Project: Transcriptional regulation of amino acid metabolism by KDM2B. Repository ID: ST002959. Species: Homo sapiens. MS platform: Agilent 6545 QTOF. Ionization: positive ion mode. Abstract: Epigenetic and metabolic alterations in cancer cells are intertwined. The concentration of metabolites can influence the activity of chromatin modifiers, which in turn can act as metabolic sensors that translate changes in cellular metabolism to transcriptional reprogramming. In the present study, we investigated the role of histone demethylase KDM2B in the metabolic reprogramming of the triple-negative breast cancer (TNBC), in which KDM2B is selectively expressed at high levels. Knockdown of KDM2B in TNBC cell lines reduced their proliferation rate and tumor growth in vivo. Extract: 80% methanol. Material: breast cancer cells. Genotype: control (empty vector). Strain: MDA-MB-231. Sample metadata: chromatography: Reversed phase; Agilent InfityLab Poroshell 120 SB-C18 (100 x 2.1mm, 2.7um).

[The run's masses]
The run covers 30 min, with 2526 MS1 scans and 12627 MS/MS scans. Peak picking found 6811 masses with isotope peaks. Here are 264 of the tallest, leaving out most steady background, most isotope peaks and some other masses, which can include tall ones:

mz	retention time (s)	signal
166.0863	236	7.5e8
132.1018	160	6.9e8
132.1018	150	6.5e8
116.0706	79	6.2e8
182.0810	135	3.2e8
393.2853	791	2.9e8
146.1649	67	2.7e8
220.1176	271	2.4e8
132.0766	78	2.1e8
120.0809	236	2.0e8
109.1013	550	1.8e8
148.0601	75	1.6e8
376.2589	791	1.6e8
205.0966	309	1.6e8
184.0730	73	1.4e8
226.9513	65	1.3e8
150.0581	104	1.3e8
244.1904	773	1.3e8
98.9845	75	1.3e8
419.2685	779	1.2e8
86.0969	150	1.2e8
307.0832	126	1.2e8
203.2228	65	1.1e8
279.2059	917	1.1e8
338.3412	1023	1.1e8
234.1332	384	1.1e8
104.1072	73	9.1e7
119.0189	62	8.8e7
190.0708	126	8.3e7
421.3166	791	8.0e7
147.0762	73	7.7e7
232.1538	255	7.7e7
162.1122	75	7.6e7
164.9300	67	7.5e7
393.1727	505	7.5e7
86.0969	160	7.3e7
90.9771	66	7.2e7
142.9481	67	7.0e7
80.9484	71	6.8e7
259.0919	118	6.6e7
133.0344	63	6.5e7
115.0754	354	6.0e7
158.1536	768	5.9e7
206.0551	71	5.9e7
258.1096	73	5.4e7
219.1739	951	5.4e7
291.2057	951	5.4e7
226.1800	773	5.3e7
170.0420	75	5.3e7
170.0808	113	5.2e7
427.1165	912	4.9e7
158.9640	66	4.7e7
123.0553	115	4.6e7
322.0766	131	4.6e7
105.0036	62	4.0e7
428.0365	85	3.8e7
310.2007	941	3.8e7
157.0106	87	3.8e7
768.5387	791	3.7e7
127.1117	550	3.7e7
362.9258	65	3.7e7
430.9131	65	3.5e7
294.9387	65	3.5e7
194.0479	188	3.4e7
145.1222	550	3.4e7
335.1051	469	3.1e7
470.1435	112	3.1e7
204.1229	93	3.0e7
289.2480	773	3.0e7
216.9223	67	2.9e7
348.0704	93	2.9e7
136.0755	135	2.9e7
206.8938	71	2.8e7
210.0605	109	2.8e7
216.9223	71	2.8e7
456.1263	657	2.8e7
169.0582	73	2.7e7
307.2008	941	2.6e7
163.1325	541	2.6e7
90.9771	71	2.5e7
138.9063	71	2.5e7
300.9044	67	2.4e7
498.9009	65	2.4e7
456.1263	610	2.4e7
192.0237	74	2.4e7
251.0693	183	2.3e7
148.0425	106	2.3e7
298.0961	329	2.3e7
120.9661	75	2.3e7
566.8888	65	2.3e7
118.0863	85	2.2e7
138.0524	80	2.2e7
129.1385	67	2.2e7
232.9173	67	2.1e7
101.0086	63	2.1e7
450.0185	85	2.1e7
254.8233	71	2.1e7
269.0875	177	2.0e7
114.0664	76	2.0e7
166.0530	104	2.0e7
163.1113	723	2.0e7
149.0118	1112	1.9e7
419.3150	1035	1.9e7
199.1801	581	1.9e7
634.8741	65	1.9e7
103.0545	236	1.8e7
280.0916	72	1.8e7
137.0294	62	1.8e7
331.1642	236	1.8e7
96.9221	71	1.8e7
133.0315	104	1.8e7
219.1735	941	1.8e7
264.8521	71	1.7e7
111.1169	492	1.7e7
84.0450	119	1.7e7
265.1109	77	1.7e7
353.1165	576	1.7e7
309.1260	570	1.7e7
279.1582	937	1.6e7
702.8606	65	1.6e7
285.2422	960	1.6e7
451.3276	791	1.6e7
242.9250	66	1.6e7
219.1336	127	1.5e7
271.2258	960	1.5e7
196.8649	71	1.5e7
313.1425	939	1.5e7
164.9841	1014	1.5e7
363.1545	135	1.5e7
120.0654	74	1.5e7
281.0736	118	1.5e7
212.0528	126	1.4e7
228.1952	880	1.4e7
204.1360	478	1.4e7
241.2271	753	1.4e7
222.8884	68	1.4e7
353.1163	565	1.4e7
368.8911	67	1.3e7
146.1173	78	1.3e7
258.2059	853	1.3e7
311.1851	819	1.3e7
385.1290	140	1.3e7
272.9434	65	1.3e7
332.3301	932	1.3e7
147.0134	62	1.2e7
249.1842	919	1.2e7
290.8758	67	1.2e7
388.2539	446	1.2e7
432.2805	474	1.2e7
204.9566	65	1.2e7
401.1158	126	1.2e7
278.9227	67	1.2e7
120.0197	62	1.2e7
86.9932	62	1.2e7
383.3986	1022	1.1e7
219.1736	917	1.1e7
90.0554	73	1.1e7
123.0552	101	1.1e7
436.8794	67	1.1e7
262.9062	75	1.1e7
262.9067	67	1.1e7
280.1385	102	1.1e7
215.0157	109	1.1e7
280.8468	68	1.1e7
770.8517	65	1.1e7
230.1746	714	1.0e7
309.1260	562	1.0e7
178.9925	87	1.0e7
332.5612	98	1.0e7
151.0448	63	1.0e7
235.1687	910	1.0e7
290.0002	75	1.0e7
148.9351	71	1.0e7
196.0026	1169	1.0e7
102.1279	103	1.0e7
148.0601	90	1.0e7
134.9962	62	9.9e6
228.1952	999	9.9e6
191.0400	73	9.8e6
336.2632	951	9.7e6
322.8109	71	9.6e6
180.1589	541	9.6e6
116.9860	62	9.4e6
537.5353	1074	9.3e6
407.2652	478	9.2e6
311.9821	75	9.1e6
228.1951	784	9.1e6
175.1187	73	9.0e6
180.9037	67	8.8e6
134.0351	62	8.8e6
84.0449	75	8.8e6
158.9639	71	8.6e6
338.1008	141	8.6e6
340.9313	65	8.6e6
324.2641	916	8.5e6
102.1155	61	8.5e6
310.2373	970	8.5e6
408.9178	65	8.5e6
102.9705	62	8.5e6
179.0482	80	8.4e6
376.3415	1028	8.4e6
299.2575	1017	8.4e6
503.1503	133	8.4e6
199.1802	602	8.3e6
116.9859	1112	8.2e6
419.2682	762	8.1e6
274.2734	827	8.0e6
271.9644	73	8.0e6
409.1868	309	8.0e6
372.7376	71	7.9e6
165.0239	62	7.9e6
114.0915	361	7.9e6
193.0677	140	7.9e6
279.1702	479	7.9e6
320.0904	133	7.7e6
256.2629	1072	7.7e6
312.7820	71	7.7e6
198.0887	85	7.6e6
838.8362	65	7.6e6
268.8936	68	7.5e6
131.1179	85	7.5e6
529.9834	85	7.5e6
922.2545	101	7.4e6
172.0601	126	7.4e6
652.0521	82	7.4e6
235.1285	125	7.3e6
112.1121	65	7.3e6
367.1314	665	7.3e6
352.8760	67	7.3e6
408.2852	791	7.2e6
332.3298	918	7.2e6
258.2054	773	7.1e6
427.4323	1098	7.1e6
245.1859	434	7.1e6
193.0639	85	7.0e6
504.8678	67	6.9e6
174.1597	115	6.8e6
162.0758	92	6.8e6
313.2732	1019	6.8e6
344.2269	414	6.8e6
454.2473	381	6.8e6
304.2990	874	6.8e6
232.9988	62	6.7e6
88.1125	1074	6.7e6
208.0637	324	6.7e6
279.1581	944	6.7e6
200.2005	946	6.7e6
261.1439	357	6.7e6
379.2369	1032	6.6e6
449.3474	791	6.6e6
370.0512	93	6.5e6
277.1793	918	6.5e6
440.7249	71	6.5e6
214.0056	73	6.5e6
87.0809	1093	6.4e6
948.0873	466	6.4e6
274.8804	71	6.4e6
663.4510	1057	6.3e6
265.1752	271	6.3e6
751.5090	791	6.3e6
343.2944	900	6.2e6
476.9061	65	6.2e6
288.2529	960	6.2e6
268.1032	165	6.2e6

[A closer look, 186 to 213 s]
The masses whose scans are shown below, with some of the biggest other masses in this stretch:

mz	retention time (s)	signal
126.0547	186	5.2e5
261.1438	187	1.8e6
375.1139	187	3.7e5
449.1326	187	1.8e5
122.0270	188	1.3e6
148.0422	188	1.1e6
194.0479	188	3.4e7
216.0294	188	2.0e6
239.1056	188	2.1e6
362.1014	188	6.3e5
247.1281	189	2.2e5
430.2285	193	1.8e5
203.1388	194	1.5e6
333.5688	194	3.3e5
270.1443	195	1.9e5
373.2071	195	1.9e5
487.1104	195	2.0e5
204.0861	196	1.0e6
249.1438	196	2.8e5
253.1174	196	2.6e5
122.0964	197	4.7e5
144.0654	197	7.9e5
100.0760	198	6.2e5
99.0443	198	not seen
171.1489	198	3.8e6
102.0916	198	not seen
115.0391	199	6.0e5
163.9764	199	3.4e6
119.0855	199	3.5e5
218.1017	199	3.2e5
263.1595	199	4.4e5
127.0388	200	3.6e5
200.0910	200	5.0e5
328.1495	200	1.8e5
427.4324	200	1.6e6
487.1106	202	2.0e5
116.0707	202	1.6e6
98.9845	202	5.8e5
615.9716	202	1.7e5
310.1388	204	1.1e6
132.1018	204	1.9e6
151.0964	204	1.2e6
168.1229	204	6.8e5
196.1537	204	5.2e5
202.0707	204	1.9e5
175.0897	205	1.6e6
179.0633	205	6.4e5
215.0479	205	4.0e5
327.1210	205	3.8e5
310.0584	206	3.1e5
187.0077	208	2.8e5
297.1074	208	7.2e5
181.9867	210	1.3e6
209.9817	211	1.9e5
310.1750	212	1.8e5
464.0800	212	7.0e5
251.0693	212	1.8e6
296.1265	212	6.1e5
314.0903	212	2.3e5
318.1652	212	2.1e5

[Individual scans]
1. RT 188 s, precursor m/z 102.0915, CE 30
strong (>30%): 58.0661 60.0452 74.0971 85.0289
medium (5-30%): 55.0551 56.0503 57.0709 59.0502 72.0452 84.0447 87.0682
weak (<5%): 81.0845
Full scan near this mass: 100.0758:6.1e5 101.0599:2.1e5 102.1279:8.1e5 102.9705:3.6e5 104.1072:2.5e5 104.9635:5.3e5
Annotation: Mass differences fit CO to 74.0971, C3H6 to 60.0452, CH3NO to 57.0709, C2H6O to 56.0503. Ion formula C5H12NO+; adduct and structure open.

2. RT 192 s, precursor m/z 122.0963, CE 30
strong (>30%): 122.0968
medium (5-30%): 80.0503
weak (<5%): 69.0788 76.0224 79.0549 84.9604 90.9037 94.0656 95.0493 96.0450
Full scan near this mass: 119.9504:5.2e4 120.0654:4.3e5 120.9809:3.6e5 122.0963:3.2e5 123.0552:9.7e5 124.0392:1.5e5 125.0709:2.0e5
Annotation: Mass differences fit C2H4 to 94.0656, C3H6 to 80.0503. Ion formula C8H12N+; adduct and structure open.

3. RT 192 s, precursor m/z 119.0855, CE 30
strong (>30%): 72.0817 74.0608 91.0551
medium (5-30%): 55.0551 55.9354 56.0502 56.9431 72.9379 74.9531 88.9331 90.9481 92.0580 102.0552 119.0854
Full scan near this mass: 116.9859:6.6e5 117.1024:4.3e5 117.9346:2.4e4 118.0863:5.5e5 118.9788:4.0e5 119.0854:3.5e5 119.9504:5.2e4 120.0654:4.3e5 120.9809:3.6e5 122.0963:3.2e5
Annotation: Mass differences fit C2H4 to 91.0551. Ion formula C9H11+; adduct and structure open. Possibly formed in the source. The spectrum may be mixed.

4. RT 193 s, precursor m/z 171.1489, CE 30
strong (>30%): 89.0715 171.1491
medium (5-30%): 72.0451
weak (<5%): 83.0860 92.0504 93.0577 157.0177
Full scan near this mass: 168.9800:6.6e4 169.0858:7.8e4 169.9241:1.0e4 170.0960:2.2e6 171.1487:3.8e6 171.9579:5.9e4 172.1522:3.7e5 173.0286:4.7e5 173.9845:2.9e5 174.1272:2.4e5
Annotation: [M+H]+ of C9H18N2O; best candidate, uncertain: 3-Cyclohexyl-1,1-dimethylurea, CN(C)C(=O)NC1CCCCC1.
Chance of each structure for C9H18N2O [M+H]+: 3-Cyclohexyl-1,1-dimethylurea, CN(C)C(=O)NC1CCCCC1 (0.66); something else (0.34)

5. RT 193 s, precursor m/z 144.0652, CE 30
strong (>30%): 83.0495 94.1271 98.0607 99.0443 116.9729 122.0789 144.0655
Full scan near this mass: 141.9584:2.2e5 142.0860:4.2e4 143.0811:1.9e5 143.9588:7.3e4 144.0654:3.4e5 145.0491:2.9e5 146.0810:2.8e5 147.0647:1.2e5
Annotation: Mass differences fit CH3NO to 99.0443, CH2O2 to 98.0607. Likely formula C6H9NO3 ([M+H]+, ion C6H10NO3+).
Chance of each structure: 2-Amino-3-methylpentanedioic acid, CC(CC(=O)O)C(N)C(=O)O as [M+H-H2O]+ (0.18); 5-methyl-2-oxooxolane-3-carboxamide, CC1CC(C(N)=O)C(=O)O1 as [M+H]+ (0.03); something else (0.79)

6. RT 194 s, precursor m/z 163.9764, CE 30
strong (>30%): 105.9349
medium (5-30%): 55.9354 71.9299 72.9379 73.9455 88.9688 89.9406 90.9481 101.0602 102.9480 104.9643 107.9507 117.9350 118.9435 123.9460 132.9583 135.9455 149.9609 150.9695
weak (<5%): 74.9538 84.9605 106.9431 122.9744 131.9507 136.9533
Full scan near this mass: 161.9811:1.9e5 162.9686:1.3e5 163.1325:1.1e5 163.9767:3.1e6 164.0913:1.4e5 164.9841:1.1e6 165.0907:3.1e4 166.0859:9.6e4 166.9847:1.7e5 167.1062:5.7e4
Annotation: Likely inorganic or metal-containing ion.

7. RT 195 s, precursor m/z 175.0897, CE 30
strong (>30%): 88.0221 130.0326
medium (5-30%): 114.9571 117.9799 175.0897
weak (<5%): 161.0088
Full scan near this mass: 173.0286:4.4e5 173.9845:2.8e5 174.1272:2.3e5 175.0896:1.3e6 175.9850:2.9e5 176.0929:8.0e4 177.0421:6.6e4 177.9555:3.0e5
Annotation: Mass differences fit C2H7N to 130.0326. Likely formula C7H14N2OS ([M+H]+, ion C7H15N2OS+).
Chance of each structure for C7H14N2OS [M+H]+: N,N-dimethylmorpholine-4-carbothioamide, CN(C)C(=S)N1CCOCC1 (0.37); something else (0.63)

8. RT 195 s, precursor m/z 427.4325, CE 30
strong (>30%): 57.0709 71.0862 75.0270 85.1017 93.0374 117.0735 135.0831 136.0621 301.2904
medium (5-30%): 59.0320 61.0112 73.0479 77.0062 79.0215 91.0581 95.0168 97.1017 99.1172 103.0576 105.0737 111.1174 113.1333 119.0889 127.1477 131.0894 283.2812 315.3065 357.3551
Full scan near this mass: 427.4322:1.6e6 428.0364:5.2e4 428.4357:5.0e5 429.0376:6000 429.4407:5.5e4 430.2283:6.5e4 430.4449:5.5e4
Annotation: Fragments with one fitting formula: 136.0621 C5H6N5+, 99.1172 C7H15+, 97.1017 C7H13+, 85.1017 C6H13+, 71.0862 C5H11+. No formula scored well. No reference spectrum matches.

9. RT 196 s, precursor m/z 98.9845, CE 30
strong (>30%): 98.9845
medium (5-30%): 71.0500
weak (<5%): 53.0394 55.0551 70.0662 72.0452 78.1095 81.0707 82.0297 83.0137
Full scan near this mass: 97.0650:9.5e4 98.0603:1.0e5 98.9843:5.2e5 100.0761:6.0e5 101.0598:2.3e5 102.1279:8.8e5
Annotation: No formula scored well. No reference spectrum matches.

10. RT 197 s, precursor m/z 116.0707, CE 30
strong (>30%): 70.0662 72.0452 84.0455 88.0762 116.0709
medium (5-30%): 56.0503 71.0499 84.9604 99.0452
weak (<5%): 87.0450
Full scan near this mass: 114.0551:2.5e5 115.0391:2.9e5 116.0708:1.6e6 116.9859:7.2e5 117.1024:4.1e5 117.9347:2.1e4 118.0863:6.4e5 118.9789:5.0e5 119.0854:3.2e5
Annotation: Mass differences fit CO to 88.0762, CH4O to 84.0455, CH2O2 to 70.0662, C2H4O2 to 56.0503. Likely formula C5H9NO2 ([M+H]+, ion C5H10NO2+).

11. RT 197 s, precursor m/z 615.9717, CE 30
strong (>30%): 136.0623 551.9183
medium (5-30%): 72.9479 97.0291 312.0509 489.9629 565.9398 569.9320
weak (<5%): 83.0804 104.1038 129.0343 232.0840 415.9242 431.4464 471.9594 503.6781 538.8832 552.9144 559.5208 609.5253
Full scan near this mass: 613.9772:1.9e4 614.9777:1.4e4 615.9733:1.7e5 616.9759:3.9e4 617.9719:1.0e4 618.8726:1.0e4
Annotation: Fragments with one fitting formula: 136.0623 C5H6N5+, 97.0291 C5H5O2+. No formula scored well. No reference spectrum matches.

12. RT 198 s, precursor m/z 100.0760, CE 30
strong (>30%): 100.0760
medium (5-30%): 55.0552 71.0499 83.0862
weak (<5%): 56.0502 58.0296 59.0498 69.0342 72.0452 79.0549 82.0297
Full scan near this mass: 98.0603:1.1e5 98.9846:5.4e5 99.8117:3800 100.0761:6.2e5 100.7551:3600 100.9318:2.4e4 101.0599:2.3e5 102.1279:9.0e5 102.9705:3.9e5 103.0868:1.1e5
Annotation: Mass differences fit C2H4 to 72.0452, CH5N to 69.0342, C3H6 to 58.0296, CH3NO to 55.0552. Best ion formula, uncertain: C5H10NO+.

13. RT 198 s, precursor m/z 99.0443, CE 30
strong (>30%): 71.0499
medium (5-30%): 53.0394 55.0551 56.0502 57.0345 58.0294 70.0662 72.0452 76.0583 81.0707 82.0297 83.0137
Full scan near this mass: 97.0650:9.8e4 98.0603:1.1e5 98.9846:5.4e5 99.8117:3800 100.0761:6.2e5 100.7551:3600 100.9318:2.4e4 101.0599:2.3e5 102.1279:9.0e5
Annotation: Mass differences fit CO to 71.0499, CO2 to 55.0551. Fragments with one fitting formula: 83.0137 C4H3O2+, 71.0499 C4H7O+, 58.0294 C2H4NO+. No formula scored well. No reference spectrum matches.

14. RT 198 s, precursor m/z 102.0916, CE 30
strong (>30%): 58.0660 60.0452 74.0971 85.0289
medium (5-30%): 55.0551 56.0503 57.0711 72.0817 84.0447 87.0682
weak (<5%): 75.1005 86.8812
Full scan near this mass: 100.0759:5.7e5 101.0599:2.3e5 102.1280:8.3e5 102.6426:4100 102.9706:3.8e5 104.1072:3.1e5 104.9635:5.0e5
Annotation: Mass differences fit CO to 74.0971, C3H6 to 60.0452, CH3NO to 57.0711, C2H6O to 56.0503. Ion formula C5H12NO+; adduct and structure open.

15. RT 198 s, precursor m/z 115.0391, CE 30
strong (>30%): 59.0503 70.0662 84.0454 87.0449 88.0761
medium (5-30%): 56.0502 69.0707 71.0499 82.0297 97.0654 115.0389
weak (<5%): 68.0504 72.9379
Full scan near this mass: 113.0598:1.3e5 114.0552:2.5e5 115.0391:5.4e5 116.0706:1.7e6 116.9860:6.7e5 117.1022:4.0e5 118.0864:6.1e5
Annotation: Mass differences fit CO to 87.0449. Fragments with one fitting formula: 87.0449 C4H7O2+, 71.0499 C4H7O+. No formula scored well. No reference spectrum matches.

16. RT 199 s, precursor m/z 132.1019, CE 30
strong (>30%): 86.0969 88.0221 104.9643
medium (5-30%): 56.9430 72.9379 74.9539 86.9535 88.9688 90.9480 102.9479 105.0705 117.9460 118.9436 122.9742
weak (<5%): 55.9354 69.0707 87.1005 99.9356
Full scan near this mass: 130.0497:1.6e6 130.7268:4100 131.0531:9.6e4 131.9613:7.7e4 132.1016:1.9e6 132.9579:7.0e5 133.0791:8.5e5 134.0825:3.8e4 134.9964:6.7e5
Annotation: Mass differences fit CH2O2 to 86.0969. Ion formula C6H14NO2+; adduct and structure open. Much of the strong signal is not assigned to this ion.

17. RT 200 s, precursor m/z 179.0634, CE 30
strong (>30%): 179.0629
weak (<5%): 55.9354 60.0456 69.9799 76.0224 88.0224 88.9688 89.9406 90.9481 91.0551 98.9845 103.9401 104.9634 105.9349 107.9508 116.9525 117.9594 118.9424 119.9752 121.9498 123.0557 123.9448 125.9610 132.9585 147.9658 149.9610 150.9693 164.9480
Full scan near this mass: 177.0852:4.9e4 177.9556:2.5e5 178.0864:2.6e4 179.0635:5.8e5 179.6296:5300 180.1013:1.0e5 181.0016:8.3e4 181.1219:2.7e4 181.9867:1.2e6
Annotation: Likely inorganic or metal-containing ion.

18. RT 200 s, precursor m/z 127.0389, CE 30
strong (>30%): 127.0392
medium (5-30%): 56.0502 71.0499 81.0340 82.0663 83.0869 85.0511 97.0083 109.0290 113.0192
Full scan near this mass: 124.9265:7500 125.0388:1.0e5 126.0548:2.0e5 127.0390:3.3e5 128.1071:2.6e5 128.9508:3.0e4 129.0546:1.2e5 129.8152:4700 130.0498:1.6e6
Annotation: Mass differences fit H2O to 109.0290, CH2O2 to 81.0340. Best ion formula, uncertain: C6H7O3+.

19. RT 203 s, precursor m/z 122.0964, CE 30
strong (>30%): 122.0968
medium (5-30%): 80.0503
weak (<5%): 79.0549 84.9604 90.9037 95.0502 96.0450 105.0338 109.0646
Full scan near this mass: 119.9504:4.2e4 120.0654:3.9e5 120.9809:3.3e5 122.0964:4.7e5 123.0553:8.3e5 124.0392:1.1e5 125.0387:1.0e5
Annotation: Mass differences fit C3H6 to 80.0503. Ion formula C8H12N+; adduct and structure open. This scan alone may not settle the call.

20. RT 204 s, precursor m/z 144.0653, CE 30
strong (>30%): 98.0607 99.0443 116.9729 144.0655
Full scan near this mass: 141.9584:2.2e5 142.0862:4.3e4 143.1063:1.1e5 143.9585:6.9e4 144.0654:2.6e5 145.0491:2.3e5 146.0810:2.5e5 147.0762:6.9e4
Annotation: Mass differences fit CH3NO to 99.0443, CH2O2 to 98.0607. Ion formula C6H10NO3+; adduct and structure open.
Chance of each structure: 2-Amino-3-methylpentanedioic acid, CC(CC(=O)O)C(N)C(=O)O as [M+H-H2O]+ (0.28); 3-hydroxy-5-methylpiperidine-2,6-dione, CC1CC(O)C(=O)NC1=O as [M+H]+ (0.03); something else (0.69)

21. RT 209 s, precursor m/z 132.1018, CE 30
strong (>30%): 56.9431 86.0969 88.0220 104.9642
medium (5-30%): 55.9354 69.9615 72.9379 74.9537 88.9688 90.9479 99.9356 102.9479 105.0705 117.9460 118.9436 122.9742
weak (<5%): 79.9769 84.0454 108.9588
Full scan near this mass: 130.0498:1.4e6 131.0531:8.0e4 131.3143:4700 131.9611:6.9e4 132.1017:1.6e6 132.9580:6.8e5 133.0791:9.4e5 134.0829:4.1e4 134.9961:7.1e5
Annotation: Mass differences fit CH2O2 to 86.0969. Ion formula C6H14NO2+; adduct and structure open. Much of the strong signal is not assigned to this ion.

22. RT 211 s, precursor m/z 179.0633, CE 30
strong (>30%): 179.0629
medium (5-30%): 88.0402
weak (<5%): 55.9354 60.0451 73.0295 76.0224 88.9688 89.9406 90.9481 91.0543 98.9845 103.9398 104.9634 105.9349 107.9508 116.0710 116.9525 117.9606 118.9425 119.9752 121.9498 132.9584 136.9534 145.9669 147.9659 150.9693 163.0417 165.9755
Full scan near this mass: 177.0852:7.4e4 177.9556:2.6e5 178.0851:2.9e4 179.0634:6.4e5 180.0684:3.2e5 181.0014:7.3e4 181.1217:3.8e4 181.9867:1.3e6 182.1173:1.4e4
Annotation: Likely inorganic or metal-containing ion. This scan alone may not settle the call.

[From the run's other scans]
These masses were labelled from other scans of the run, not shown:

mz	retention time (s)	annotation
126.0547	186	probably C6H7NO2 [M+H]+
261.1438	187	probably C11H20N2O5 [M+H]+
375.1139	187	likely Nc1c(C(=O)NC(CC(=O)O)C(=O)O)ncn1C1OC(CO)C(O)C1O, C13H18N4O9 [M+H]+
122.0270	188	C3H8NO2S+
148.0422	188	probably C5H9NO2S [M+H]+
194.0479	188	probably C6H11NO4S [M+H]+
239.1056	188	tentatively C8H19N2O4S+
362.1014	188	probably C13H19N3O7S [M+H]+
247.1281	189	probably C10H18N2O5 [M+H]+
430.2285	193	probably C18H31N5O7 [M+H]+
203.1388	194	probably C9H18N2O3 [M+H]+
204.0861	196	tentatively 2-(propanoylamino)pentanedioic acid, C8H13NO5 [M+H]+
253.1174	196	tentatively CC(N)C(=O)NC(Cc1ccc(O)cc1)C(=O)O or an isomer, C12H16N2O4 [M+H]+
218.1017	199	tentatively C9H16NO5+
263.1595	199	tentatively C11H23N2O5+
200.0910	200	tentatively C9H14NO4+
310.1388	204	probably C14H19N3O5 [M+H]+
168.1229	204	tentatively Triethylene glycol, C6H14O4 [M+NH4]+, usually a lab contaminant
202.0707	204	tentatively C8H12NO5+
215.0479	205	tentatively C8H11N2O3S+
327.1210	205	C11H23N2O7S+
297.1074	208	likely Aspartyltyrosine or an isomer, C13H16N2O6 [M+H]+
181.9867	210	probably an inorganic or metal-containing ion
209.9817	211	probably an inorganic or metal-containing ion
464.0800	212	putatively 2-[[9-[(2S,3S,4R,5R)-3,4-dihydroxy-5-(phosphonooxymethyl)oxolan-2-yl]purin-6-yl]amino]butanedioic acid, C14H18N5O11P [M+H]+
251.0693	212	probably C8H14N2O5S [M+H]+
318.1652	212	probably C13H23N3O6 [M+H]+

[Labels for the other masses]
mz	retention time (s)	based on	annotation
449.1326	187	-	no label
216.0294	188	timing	probably [M+Na]+ of the molecule that gives 194.0479 (C6H11NO4S)
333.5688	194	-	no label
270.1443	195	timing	probably [M+NH4]+ of the molecule that gives 253.1174 (tentatively CC(N)C(=O)NC(Cc1ccc(O)cc1)C(=O)O or an isomer)
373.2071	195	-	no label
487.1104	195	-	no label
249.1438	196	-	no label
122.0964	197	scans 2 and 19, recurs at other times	probably C8H12N+ (perhaps background, or a peak's tail)
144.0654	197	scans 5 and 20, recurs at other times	probably C6H9NO3 [M+H]+ (perhaps background, or a peak's tail)
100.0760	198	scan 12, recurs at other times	tentatively C5H10NO+ (perhaps background, or a peak's tail)
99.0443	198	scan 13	no label
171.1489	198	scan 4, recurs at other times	tentatively 3-Cyclohexyl-1,1-dimethylurea, C9H18N2O [M+H]+ (perhaps background, or a peak's tail)
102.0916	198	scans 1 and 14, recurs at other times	C5H12NO+ (not in the survey scan, so doubtful) (perhaps background, or a peak's tail)
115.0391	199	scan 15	no label
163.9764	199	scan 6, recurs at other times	probably an inorganic or metal-containing ion (perhaps background, or a peak's tail)
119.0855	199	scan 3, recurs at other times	probably C9H11+ (the spectrum may be mixed) (perhaps background, or a peak's tail)
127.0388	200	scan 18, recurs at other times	tentatively C6H7O3+ (perhaps background, or a peak's tail)
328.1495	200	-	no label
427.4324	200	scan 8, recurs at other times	no label (perhaps background, or a peak's tail)
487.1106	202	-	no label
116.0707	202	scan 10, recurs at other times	probably C5H9NO2 [M+H]+ (perhaps background, or a peak's tail)
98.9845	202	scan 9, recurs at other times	no label (perhaps background, or a peak's tail)
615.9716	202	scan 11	no label
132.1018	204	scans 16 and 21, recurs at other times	probably C6H14NO2+ (the spectrum may be mixed) (perhaps background, or a peak's tail)
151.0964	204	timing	probably [M+H]+ of the molecule that gives 168.1229 (tentatively Triethylene glycol), usually a lab contaminant
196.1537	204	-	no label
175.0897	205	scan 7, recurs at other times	probably C7H14N2OS [M+H]+ (perhaps background, or a peak's tail)
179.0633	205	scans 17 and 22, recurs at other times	probably an inorganic or metal-containing ion (perhaps background, or a peak's tail)
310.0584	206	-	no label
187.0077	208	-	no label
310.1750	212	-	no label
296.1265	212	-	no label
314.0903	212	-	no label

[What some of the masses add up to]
- At 188 s, 2 masses probably come from one molecule, C6H11NO4S: 194.0479 [M+H]+ and 216.0294 [M+Na]+.
- At 196 s, 2 masses probably come from one molecule, tentatively CC(N)C(=O)NC(Cc1ccc(O)cc1)C(=O)O or an isomer (C12H16N2O4): 253.1174 [M+H]+ and 270.1443 [M+NH4]+.
- At 204 s, 2 masses probably come from one molecule, tentatively Triethylene glycol (C6H14O4), usually a lab contaminant: 168.1229 [M+NH4]+ and 151.0964 [M+H]+.